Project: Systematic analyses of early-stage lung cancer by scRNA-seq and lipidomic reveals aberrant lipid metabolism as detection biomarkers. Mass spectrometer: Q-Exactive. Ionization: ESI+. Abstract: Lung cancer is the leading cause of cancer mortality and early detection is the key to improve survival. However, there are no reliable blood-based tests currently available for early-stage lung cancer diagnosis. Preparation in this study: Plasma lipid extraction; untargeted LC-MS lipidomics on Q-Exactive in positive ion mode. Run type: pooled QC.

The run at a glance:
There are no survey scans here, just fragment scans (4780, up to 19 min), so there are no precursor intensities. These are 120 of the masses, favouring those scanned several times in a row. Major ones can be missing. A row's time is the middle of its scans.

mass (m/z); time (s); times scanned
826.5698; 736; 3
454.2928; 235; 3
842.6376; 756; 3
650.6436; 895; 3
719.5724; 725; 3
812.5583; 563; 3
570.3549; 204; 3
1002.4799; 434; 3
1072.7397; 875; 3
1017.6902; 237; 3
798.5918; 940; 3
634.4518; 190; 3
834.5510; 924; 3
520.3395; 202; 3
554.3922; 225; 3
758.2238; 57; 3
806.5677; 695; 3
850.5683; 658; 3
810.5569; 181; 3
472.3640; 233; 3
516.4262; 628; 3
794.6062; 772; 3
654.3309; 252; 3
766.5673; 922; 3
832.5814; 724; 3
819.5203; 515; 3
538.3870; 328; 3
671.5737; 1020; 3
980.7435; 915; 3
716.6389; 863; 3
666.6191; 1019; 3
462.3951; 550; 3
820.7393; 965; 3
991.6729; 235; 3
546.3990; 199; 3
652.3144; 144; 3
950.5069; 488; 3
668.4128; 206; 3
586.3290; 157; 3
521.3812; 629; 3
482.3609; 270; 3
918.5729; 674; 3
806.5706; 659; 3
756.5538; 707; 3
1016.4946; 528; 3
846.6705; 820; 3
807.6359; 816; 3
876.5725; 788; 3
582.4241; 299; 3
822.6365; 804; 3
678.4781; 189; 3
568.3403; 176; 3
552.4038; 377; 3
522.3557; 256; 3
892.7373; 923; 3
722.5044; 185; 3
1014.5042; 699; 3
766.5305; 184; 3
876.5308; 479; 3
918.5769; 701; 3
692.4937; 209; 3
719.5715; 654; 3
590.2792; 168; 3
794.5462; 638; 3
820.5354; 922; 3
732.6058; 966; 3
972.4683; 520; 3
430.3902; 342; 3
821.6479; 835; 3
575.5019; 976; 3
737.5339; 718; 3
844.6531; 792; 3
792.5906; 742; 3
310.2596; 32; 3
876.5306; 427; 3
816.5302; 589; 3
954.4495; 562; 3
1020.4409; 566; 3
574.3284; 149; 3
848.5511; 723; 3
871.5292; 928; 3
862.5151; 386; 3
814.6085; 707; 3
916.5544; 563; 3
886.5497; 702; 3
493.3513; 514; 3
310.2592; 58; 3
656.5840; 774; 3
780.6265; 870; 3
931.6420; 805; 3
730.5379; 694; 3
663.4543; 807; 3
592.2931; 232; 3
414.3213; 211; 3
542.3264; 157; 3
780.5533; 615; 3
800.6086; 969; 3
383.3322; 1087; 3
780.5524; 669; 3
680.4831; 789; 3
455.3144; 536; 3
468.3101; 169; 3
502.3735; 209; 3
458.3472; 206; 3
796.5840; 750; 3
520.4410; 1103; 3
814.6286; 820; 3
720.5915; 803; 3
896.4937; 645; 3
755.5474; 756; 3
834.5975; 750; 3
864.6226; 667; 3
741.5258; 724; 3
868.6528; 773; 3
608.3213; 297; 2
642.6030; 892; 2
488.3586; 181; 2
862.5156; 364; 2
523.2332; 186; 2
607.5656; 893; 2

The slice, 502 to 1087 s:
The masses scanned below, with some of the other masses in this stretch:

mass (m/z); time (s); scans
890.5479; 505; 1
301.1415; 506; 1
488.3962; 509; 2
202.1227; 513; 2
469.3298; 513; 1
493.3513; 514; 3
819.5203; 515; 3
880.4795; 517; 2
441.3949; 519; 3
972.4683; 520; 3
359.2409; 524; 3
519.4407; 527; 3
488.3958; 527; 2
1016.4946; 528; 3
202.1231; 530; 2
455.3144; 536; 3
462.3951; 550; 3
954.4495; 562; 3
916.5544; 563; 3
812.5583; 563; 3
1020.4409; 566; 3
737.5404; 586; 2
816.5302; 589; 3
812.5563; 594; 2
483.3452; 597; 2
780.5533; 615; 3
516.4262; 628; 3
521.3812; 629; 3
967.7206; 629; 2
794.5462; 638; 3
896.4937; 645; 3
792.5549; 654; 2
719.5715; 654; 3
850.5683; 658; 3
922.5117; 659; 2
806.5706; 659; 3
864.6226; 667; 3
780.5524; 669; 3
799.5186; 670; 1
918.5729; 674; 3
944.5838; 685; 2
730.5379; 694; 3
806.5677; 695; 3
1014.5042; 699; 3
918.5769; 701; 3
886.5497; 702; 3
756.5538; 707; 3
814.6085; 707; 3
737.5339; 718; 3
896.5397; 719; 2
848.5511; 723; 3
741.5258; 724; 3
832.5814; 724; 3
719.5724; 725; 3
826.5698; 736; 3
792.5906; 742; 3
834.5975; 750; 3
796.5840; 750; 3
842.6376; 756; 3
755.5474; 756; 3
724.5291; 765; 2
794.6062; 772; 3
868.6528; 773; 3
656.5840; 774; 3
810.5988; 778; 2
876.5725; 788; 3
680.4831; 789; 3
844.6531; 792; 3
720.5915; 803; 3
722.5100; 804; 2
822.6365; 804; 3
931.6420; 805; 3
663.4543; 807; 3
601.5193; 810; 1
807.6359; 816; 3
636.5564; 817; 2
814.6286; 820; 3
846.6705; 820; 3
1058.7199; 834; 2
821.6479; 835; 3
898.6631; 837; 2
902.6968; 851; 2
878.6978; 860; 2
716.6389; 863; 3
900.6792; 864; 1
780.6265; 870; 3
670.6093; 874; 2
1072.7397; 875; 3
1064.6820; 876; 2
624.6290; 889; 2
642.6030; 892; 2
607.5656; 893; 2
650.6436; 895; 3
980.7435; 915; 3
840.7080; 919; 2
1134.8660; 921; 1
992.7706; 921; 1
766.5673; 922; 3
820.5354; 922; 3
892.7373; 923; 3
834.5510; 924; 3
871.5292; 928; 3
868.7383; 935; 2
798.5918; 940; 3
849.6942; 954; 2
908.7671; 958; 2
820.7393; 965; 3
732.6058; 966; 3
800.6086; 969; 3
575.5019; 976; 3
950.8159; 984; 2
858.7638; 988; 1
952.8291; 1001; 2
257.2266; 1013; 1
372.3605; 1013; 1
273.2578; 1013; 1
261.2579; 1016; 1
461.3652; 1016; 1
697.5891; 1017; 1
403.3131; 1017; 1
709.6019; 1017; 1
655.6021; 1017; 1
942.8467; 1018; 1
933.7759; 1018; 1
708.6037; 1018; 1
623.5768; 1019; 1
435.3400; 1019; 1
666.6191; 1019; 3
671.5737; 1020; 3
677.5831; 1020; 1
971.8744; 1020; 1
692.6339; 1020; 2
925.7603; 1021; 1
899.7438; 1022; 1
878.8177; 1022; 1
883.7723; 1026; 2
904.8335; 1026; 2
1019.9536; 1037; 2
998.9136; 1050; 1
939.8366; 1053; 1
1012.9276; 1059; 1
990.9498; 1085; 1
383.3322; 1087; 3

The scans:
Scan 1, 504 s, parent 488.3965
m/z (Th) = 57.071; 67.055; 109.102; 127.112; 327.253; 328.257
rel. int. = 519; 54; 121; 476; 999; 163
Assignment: Best ion formula, uncertain: C27H54NO6+.

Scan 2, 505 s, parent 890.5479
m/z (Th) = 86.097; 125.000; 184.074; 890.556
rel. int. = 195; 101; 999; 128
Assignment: Best ion formula, uncertain: C47H82NNaO11P+. This ion alone may not settle the call. (p = 0.58)

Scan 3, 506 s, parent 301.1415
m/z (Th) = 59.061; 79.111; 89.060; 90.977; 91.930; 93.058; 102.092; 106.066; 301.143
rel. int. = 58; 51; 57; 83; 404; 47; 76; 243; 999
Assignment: Low-mass fragments fit 106.066 C7H8N+, 89.060 C4H9O2+, 59.061 C2H7N2+.

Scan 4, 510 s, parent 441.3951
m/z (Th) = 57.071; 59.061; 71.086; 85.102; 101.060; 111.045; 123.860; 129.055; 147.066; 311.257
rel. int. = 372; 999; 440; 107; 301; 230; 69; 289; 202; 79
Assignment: C27H53O4+; most likely C27H52O4 as [M+H]+. No structure assigned. (p = 0.90).
Structure candidates for C27H52O4 [M+H]+, most likely first: 0.14 CCCCCCCCCCCCCOC(=O)CCCCC(=O)OCCCCCCCC (in silico) | 0.86 other

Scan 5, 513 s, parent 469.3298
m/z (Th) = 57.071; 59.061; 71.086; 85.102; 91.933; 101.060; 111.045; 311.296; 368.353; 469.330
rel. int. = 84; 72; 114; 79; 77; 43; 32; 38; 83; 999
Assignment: Best ion formula, uncertain: C28H46NaO4+. This ion alone may not settle the call. (p = 0.63)

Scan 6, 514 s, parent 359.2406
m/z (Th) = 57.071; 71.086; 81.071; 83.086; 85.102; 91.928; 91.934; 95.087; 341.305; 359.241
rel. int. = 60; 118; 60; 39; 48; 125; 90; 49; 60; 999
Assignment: The ion is C17H36NaO6+. This ion alone may not settle the call.

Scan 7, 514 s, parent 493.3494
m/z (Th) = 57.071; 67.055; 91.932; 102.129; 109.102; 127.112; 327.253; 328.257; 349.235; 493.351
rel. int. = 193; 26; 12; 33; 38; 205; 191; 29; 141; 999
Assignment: Best ion formula, uncertain: C27H50NaO6+.

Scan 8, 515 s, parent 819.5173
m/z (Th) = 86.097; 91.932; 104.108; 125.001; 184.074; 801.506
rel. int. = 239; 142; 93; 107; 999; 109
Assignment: Low-mass fragments fit 104.108 C5H14NO+, 86.097 C5H12N+.

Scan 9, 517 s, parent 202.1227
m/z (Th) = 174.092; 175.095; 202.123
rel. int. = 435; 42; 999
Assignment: Tentatively 6-ethoxy-2,4-dimethylquinoline, CCOc1ccc2nc(C)cc(C)c2c1 (C13H15NO, [M+H]+). (p = 0.67). Likely class: Quinolines and derivatives.
Structure candidates for C13H15NO [M+H]+, most likely first: 0.67 6-ethoxy-2,4-dimethylquinoline, CCOc1ccc2nc(C)cc(C)c2c1 | 0.33 other

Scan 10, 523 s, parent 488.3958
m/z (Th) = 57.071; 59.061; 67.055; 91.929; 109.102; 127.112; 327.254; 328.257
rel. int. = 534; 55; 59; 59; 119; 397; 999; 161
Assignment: Best ion formula, uncertain: C27H54NO6+.

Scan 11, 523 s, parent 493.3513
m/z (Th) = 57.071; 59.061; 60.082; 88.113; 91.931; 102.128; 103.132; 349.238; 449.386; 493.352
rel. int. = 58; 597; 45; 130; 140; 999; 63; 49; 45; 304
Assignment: The ion is C27H50NaO6+. A better scan would help confirm this. Some main peaks are unassigned, so the spectrum may be mixed.

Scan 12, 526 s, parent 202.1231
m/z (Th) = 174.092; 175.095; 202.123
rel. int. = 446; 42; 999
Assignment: Tentatively 6-ethoxy-2,4-dimethylquinoline, CCOc1ccc2nc(C)cc(C)c2c1 (C13H15NO, [M+H]+). (p = 0.67).
Structure candidates for C13H15NO [M+H]+, most likely first: 0.67 6-ethoxy-2,4-dimethylquinoline, CCOc1ccc2nc(C)cc(C)c2c1 | 0.33 other

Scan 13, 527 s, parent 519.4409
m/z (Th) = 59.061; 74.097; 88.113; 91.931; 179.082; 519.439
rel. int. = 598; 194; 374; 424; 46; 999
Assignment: Best ion formula, uncertain: C31H60NaO4+. This ion alone may not settle the call. Some main peaks are unassigned, so the spectrum may be mixed.

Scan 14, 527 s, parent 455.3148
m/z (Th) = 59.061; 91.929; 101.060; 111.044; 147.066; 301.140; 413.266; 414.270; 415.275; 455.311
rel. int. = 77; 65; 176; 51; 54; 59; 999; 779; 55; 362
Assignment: Best ion formula, uncertain: C27H44NaO4+. (p = 0.58).
Structure candidates for C27H44O4 [M+Na]+, most likely first: 0.29 1-O-hexadecyl 2-O-propan-2-yl benzene-1,2-dicarboxylate, CCCCCCCCCCCCCCCCOC(=O)c1ccccc1C(=O)OC(C)C | 0.71 other

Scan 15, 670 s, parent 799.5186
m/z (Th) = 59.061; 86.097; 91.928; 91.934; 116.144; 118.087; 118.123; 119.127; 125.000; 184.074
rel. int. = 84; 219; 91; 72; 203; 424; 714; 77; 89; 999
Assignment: Low-mass fragments fit 118.123 C6H16NO+, 118.087 C5H12NO2+, 116.144 C7H18N+, 86.097 C5H12N+, 59.061 C2H7N2+.

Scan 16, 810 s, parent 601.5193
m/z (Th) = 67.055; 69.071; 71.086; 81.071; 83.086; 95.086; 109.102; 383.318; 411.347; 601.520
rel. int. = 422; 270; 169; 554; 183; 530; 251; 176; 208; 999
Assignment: Best ion formula, uncertain: C39H69O4+.

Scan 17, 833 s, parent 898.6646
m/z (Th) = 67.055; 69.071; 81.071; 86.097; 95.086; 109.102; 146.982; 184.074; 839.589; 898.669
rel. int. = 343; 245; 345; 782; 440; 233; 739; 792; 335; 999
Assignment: The ion is C52H94NNaO7P+. (p = 0.96) Likely class: Glycerophospholipids. This ion alone may not settle the call.

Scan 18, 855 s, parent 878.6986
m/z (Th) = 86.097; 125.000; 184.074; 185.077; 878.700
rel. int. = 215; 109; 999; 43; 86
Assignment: Lipid: PC O-44:5 (C52H96NO7P, [M+H]+).

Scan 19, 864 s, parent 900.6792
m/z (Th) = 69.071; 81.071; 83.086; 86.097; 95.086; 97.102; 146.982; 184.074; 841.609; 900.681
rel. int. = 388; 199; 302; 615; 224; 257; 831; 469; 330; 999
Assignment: Elutes with scan 18, and the two masses fit one molecule, C52H96NO7P, as [M+H]+ there and [M+Na]+ here. [M+Na]+ of PC O-44:5, C52H96NO7P. This ion alone may not settle the call. (p = 0.91)

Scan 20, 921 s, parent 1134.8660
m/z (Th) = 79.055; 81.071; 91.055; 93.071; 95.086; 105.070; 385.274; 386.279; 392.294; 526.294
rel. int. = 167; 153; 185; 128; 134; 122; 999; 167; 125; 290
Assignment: Low-mass fragments fit 95.086 C7H11+, 93.071 C7H9+, 91.055 C7H7+, 81.071 C6H9+, 79.055 C6H7+.

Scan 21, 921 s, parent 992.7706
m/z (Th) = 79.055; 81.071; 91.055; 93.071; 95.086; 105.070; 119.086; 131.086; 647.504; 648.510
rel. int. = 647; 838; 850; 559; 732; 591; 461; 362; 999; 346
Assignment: The ion is C65H102NO6+. (p = 1.00)

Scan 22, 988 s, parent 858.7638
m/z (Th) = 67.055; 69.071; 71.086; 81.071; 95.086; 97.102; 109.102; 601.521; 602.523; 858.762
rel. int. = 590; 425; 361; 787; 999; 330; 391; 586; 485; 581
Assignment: Low-mass fragments fit 109.102 C8H13+, 95.086 C7H11+, 81.071 C6H9+, 69.071 C5H9+, 67.055 C5H7+.

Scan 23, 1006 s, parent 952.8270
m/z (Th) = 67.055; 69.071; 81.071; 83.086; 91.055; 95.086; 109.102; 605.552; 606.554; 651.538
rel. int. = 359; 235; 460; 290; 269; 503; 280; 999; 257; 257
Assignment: Best ion formula, uncertain: C61H110NO6+.

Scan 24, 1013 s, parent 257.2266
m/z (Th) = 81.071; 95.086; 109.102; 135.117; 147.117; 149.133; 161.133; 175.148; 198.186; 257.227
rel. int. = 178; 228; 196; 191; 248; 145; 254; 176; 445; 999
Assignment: The ion is C19H29+. (p = 0.97).
Structure candidates, most likely first: 0.21 CC12C=CCC1C1CC=C3CCCCC3(C)C1CC2 as [M+H]+ | 0.07 Androstenol, CC12C=CCC1C1CCC3CC(O)CCC3(C)C1CC2 as [M+H-H2O]+ | 0.06 Androstane-3,17-diol, CC12CCC3C(CCC4CC(O)CCC43C)C1CCC2O as [M+H-2H2O]+ | 0.04 CC12CCCC=C1CCC1C2CCC2(C)C(O)CCC12 as [M+H-H2O]+ | 0.62 other

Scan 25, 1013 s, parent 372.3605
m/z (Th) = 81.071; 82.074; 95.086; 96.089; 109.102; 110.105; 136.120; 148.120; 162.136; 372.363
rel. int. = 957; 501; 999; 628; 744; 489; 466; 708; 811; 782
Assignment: Low-mass fragments fit 109.102 C8H13+, 95.086 C7H11+, 81.071 C6H9+.

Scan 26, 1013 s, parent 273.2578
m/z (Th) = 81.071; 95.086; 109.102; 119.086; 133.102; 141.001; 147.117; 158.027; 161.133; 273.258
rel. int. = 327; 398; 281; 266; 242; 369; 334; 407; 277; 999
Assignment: Best ion formula, uncertain: C20H33+. (p = 0.74)

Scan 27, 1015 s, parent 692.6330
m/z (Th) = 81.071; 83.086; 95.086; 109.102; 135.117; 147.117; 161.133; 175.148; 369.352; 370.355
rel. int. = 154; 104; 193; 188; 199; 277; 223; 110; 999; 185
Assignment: Level 3: CE 20:3 | C47H78O2 | [M+NH4]+.

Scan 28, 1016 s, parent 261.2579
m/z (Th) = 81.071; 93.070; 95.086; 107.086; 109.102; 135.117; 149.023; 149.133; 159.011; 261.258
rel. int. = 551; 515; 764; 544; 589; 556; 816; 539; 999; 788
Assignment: Best ion formula, uncertain: C19H33+. (p = 0.76)

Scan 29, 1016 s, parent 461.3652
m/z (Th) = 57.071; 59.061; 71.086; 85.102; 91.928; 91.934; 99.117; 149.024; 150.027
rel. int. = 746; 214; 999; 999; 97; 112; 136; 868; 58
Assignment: [M+H]+ of C29H48O4; a weak lead is CC(C)CCCCCCCCOC(=O)c1ccccc1C(=O)OCCCCCCCC(C)C or something close to it. (p = 0.51).
Structure candidates for C29H48O4 [M+H]+, most likely first: 0.08 CC(C)CCCCCCCCOC(=O)c1ccccc1C(=O)OCCCCCCCC(C)C | 0.08 1-O-decyl 2-O-undecyl benzene-1,2-dicarboxylate, CCCCCCCCCCCOC(=O)c1ccccc1C(=O)OCCCCCCCCCC | 0.05 CC(C)CCCCCCCCCCOC(=O)c1ccccc1C(=O)OCCCCCC(C)C | 0.04 1-O-decyl 2-O-(9-methyldecyl) benzene-1,2-dicarboxylate, CCCCCCCCCCOC(=O)c1ccccc1C(=O)OCCCCCCCCC(C)C | 0.03 2-O-(8-methylnonyl) 1-O-undecyl benzene-1,2-dicarboxylate, CCCCCCCCCCCOC(=O)c1ccccc1C(=O)OCCCCCCCC(C)C | 0.72 other

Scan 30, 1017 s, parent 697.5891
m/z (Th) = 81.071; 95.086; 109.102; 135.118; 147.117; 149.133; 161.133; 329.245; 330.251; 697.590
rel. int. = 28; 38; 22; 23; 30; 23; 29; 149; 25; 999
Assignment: Elutes with scan 27, and together they fit one molecule, C47H78O2, as [M+NH4]+ there and [M+Na]+ here. A weak lead: CE 20:3, C47H78O2, [M+Na]+. (p = 0.55)

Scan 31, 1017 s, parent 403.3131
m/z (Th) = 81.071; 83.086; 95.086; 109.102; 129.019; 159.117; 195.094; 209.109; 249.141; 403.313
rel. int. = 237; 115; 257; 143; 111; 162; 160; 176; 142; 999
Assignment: Candidate ion formulas, none certain: C28H39N2+, score 0.12. Low-mass fragments fit 159.117 C12H15+, 109.102 C8H13+, 95.086 C7H11+, 83.086 C6H11+, 81.071 C6H9+.

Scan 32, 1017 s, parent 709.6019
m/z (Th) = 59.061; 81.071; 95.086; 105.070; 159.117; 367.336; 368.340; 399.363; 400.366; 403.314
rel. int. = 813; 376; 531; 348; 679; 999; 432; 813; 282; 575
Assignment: Low-mass fragments fit 159.117 C12H15+, 105.070 C8H9+, 95.086 C7H11+, 81.071 C6H9+, 59.061 C2H7N2+.

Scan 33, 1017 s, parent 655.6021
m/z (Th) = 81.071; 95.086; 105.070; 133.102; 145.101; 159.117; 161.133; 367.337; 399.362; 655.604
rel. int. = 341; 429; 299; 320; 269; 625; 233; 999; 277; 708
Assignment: C44H79O3+; most likely C44H78O3 as [M+H]+. No structure assigned. (p = 0.88)

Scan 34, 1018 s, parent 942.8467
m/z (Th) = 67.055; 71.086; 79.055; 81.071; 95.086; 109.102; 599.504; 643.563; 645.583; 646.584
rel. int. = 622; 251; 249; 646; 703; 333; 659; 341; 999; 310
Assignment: Best ion formula, uncertain: C60H112NO6+. (p = 0.81)

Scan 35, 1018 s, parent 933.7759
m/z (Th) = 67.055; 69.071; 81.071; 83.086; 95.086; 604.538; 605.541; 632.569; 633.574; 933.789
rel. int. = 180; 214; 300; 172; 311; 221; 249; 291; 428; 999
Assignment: Best ion formula, uncertain: C59H104NaO6+. The selected precursor is its M+2 isotope peak. (p = 0.52)

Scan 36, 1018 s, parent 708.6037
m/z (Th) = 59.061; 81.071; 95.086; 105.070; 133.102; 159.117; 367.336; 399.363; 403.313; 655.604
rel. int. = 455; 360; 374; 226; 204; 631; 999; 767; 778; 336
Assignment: Best ion formula, uncertain: C44H83ClNO3+. (p = 0.86)

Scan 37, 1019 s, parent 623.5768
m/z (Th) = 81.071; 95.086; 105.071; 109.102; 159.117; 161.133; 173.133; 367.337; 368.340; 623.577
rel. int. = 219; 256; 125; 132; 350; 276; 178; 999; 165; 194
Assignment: Best ion formula, uncertain: C43H75O2+. (p = 0.76). Likely class: Steroids and steroid derivatives.
Structure candidates, most likely first: 0.17 CCCCCCCCCCCCCCCC(=O)OC1CCC2(C)C(=CC=C3C2CCC2(C)C3CCC2C(C)CCCC(C)C)C1 as [M+H]+ | 0.04 CCCCCCCCCCCCCCCC(=O)OC1CCC2(C)C3CCC4(C)C(C(C)CCCC(C)C)CCC4C3CC3OC32C1 as [M+H-H2O]+ | 0.79 other

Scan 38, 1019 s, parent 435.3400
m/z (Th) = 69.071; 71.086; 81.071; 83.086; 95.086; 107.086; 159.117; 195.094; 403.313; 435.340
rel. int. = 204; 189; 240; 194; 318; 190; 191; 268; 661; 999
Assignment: Candidate ion formulas, none certain: C29H43N2O+, score 0.09. Low-mass fragments fit 107.086 C8H11+, 95.086 C7H11+, 83.086 C6H11+, 81.071 C6H9+, 69.071 C5H9+.

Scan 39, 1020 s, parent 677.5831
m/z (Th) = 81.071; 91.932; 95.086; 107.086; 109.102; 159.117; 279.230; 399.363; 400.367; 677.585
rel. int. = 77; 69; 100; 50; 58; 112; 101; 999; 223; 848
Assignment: Appears at about the same time as scan 33, and together they fit one molecule, C44H78O3, as [M+H]+ there and [M+Na]+ here. So this ion is probably C44H78NaO3+.

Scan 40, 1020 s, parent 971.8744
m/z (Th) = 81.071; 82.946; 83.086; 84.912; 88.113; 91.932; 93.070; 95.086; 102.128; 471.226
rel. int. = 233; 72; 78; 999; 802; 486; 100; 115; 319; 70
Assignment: Best ion formula, uncertain: C61H115N2O6+. This ion alone may not settle the call. (p = 0.90)

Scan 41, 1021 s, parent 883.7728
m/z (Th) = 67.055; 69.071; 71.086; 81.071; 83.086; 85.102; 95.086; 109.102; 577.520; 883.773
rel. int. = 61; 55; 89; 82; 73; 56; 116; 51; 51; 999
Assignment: C55H104NaO6+; most likely C55H104O6 as [M+Na]+. No structure assigned. (p = 0.87) Likely class: Glycerolipids.

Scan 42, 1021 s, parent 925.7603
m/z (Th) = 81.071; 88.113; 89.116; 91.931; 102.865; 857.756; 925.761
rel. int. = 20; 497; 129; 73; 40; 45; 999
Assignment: Best ion formula, uncertain: C57H106KO6+. This ion alone may not settle the call.

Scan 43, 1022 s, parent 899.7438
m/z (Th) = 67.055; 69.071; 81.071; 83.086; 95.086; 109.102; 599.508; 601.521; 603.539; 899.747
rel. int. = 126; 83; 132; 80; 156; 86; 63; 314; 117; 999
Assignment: Comes out with scan 41, and the two masses fit one molecule, C55H104O6, as [M+Na]+ there and [M+K]+ here. So this ion is probably C55H104KO6+.

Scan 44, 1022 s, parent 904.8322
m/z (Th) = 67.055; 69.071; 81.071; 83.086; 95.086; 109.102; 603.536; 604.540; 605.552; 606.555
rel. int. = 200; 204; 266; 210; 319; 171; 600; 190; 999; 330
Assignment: Lipid: TG 54:2 (C57H106O6, [M+NH4]+).

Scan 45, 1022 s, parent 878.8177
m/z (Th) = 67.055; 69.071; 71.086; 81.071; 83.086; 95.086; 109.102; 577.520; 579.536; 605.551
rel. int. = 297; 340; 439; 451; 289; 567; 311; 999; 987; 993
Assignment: Appears at about the same time as scan 41, and the two masses fit one molecule, C55H104O6, as [M+Na]+ there and [M+NH4]+ here. Lipid: TG 52:1 (C55H104O6, [M+NH4]+).

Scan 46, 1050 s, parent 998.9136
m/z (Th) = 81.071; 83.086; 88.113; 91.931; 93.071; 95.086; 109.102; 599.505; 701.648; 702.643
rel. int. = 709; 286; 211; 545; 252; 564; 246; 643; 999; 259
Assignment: The ion is C64H120NO6+. (p = 1.00)

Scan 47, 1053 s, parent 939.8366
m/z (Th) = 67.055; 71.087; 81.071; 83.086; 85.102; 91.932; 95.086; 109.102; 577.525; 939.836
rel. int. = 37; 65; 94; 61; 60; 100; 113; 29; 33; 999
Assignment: Best ion formula, uncertain: C59H112NaO6+.

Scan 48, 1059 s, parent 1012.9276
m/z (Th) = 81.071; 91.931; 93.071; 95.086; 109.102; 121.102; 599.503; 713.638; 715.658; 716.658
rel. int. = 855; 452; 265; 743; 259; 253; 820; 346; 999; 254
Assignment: The ion is C65H122NO6+. (p = 0.99)

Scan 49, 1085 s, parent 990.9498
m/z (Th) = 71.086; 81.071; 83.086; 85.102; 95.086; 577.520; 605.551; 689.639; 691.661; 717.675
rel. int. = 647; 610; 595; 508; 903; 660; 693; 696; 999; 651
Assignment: The ion is C63H124NO6+. (p = 0.99)

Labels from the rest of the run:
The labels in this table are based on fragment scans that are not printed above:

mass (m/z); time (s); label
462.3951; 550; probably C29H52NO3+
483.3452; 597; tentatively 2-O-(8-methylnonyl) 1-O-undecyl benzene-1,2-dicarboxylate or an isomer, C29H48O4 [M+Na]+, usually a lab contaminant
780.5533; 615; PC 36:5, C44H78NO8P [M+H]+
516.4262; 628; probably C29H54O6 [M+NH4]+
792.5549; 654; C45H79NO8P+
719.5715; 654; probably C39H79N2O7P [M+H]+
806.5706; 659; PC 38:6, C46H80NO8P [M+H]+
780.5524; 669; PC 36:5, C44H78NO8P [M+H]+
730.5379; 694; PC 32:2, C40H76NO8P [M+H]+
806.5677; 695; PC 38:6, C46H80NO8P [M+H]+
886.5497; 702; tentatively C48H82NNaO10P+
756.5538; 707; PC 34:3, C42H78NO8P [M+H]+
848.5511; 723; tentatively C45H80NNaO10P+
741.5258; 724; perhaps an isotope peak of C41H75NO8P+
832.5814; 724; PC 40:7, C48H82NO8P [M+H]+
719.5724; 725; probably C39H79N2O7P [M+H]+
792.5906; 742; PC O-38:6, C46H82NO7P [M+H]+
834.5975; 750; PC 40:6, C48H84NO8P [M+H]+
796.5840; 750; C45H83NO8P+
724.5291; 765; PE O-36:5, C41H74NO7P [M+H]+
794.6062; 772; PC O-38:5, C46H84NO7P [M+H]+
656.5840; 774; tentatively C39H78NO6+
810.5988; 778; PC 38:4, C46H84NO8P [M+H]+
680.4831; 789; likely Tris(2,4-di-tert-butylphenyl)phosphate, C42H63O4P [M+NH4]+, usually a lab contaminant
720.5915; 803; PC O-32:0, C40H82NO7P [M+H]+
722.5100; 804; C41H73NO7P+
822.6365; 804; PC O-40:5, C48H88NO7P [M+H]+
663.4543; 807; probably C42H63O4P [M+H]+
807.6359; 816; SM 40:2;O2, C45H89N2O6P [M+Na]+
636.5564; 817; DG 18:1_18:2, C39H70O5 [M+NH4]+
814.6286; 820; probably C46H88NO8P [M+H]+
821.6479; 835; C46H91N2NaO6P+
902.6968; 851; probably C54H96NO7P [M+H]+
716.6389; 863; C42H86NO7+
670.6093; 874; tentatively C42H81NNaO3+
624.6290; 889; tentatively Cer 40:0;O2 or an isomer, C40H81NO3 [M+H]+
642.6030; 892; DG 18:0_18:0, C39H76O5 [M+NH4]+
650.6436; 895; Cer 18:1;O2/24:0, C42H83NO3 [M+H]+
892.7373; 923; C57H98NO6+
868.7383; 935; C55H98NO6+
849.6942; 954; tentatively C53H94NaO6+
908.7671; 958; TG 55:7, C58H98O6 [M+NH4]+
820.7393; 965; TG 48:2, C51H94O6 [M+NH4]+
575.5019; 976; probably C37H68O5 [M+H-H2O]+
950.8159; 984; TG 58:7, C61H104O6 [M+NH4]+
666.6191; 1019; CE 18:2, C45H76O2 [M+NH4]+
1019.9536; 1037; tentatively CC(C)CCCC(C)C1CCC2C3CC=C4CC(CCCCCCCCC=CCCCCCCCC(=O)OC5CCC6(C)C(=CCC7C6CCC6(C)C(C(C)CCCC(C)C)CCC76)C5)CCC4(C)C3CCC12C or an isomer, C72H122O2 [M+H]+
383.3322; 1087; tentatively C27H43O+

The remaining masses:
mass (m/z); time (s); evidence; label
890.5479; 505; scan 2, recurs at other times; tentatively C47H82NNaO11P+ (perhaps background, or a peak's tail)
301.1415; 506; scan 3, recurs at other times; unassigned (perhaps background, or a peak's tail)
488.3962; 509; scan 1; tentatively C27H54NO6+
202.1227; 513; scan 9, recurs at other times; tentatively 6-ethoxy-2,4-dimethylquinoline, C13H15NO [M+H]+ (perhaps background, or a peak's tail)
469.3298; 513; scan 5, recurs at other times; tentatively C28H46NaO4+ (perhaps background, or a peak's tail)
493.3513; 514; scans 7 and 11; tentatively C27H50NaO6+
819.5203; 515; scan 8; unassigned
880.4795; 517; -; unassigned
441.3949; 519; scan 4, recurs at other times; probably C27H52O4 [M+H]+ (perhaps background, or a peak's tail)
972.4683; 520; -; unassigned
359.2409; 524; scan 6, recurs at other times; probably C17H36NaO6+ (perhaps background, or a peak's tail)
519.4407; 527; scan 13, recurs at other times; tentatively C31H60NaO4+ (the spectrum may be mixed) (perhaps background, or a peak's tail)
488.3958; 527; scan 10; tentatively C27H54NO6+
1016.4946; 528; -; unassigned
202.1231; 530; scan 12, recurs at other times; tentatively 6-ethoxy-2,4-dimethylquinoline, C13H15NO [M+H]+ (perhaps background, or a peak's tail)
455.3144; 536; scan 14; tentatively C27H44NaO4+
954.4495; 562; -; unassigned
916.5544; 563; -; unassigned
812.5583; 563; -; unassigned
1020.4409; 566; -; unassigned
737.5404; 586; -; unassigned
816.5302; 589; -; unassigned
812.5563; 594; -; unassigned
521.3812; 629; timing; probably [M+Na]+ of the molecule that gives 516.4262 (C29H54O6)
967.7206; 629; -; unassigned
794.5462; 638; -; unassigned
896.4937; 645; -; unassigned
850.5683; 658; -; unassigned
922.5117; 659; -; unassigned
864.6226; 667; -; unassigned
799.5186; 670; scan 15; unassigned
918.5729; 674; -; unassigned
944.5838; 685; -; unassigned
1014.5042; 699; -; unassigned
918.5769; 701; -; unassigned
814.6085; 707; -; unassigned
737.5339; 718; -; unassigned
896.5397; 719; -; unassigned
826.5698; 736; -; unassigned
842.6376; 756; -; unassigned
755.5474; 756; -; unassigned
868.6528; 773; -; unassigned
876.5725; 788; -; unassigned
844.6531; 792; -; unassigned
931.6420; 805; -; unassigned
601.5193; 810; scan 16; tentatively C39H69O4+
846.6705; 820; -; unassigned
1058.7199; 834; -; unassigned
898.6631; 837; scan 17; probably C52H94NNaO7P+
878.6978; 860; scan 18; PC O-44:5, C52H96NO7P [M+H]+
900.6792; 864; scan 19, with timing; probably [M+Na]+ of the molecule that gives 878.6978 (PC O-44:5)
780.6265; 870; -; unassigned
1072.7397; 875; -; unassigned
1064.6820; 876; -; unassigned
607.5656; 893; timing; probably [M+H-H2O]+ of the molecule that gives 642.6030 (DG 18:0_18:0)
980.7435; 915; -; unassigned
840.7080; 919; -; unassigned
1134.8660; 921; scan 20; unassigned
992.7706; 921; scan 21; C65H102NO6+
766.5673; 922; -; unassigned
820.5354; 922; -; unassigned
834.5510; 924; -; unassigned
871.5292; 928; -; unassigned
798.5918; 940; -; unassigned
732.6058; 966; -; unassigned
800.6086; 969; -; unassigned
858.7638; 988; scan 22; unassigned
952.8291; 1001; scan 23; tentatively C61H110NO6+
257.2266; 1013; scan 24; C19H29+
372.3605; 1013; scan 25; unassigned
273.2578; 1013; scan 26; tentatively C20H33+
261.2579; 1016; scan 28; tentatively C19H33+
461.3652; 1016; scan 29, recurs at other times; tentatively CC(C)CCCCCCCCOC(=O)c1ccccc1C(=O)OCCCCCCCC(C)C or an isomer, C29H48O4 [M+H]+, usually a lab contaminant (perhaps background, or a peak's tail)
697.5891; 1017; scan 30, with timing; probably [M+Na]+ of the molecule that gives 692.6339 (CE 20:3)
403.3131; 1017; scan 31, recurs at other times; unassigned (perhaps background, or a peak's tail)
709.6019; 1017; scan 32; unassigned
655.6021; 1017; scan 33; probably C44H78O3 [M+H]+
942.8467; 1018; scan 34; tentatively C60H112NO6+
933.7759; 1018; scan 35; perhaps an isotope peak of C59H104NaO6+
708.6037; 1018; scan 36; tentatively C44H83ClNO3+
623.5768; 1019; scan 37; tentatively C43H75O2+
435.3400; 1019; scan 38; unassigned
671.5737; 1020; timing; probably [M+Na]+ of the molecule that gives 666.6191 (CE 18:2)
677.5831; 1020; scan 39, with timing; probably [M+Na]+ of the molecule that gives 655.6021 (C44H78O3)
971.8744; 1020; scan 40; tentatively C61H115N2O6+
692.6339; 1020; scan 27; CE 20:3, C47H78O2 [M+NH4]+
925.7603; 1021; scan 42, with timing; probably [M+K]+ of the molecule that gives 904.8335 (TG 54:2)
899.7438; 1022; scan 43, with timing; probably [M+K]+ of the molecule that gives 878.8177 (TG 52:1)
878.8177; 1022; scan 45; TG 52:1, C55H104O6 [M+NH4]+
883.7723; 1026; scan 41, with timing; probably [M+Na]+ of the molecule that gives 878.8177 (TG 52:1)
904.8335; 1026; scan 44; TG 54:2, C57H106O6 [M+NH4]+
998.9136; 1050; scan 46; C64H120NO6+
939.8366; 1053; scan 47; tentatively C59H112NaO6+
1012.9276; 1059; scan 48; C65H122NO6+
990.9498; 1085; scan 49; C63H124NO6+

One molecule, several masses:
- At 628 s, 2 masses probably come from one molecule, C29H54O6: 516.4262 [M+NH4]+ and 521.3812 [M+Na]+.
- At 860 s, 2 masses probably come from one molecule, PC O-44:5 (C52H96NO7P): 878.6978 [M+H]+ and 900.6792 [M+Na]+.
- At 892 s, 2 masses probably come from one molecule, DG 18:0_18:0 (C39H76O5): 642.6030 [M+NH4]+ and 607.5656 [M+H-H2O]+.
- At 1017 s, 2 masses probably come from one molecule, C44H78O3: 655.6021 [M+H]+ and 677.5831 [M+Na]+.
- At 1019 s, 2 masses probably come from one molecule, CE 18:2 (C45H76O2): 666.6191 [M+NH4]+ and 671.5737 [M+Na]+.
- At 1020 s, 2 masses probably come from one molecule, CE 20:3 (C47H78O2): 692.6339 [M+NH4]+ and 697.5891 [M+Na]+.
- At 1022 s, 3 masses probably come from one molecule, TG 52:1 (C55H104O6): 878.8177 [M+NH4]+, 883.7723 [M+Na]+ and 899.7438 [M+K]+.
- At 1026 s, 2 masses probably come from one molecule, TG 54:2 (C57H106O6): 904.8335 [M+NH4]+ and 925.7603 [M+K]+.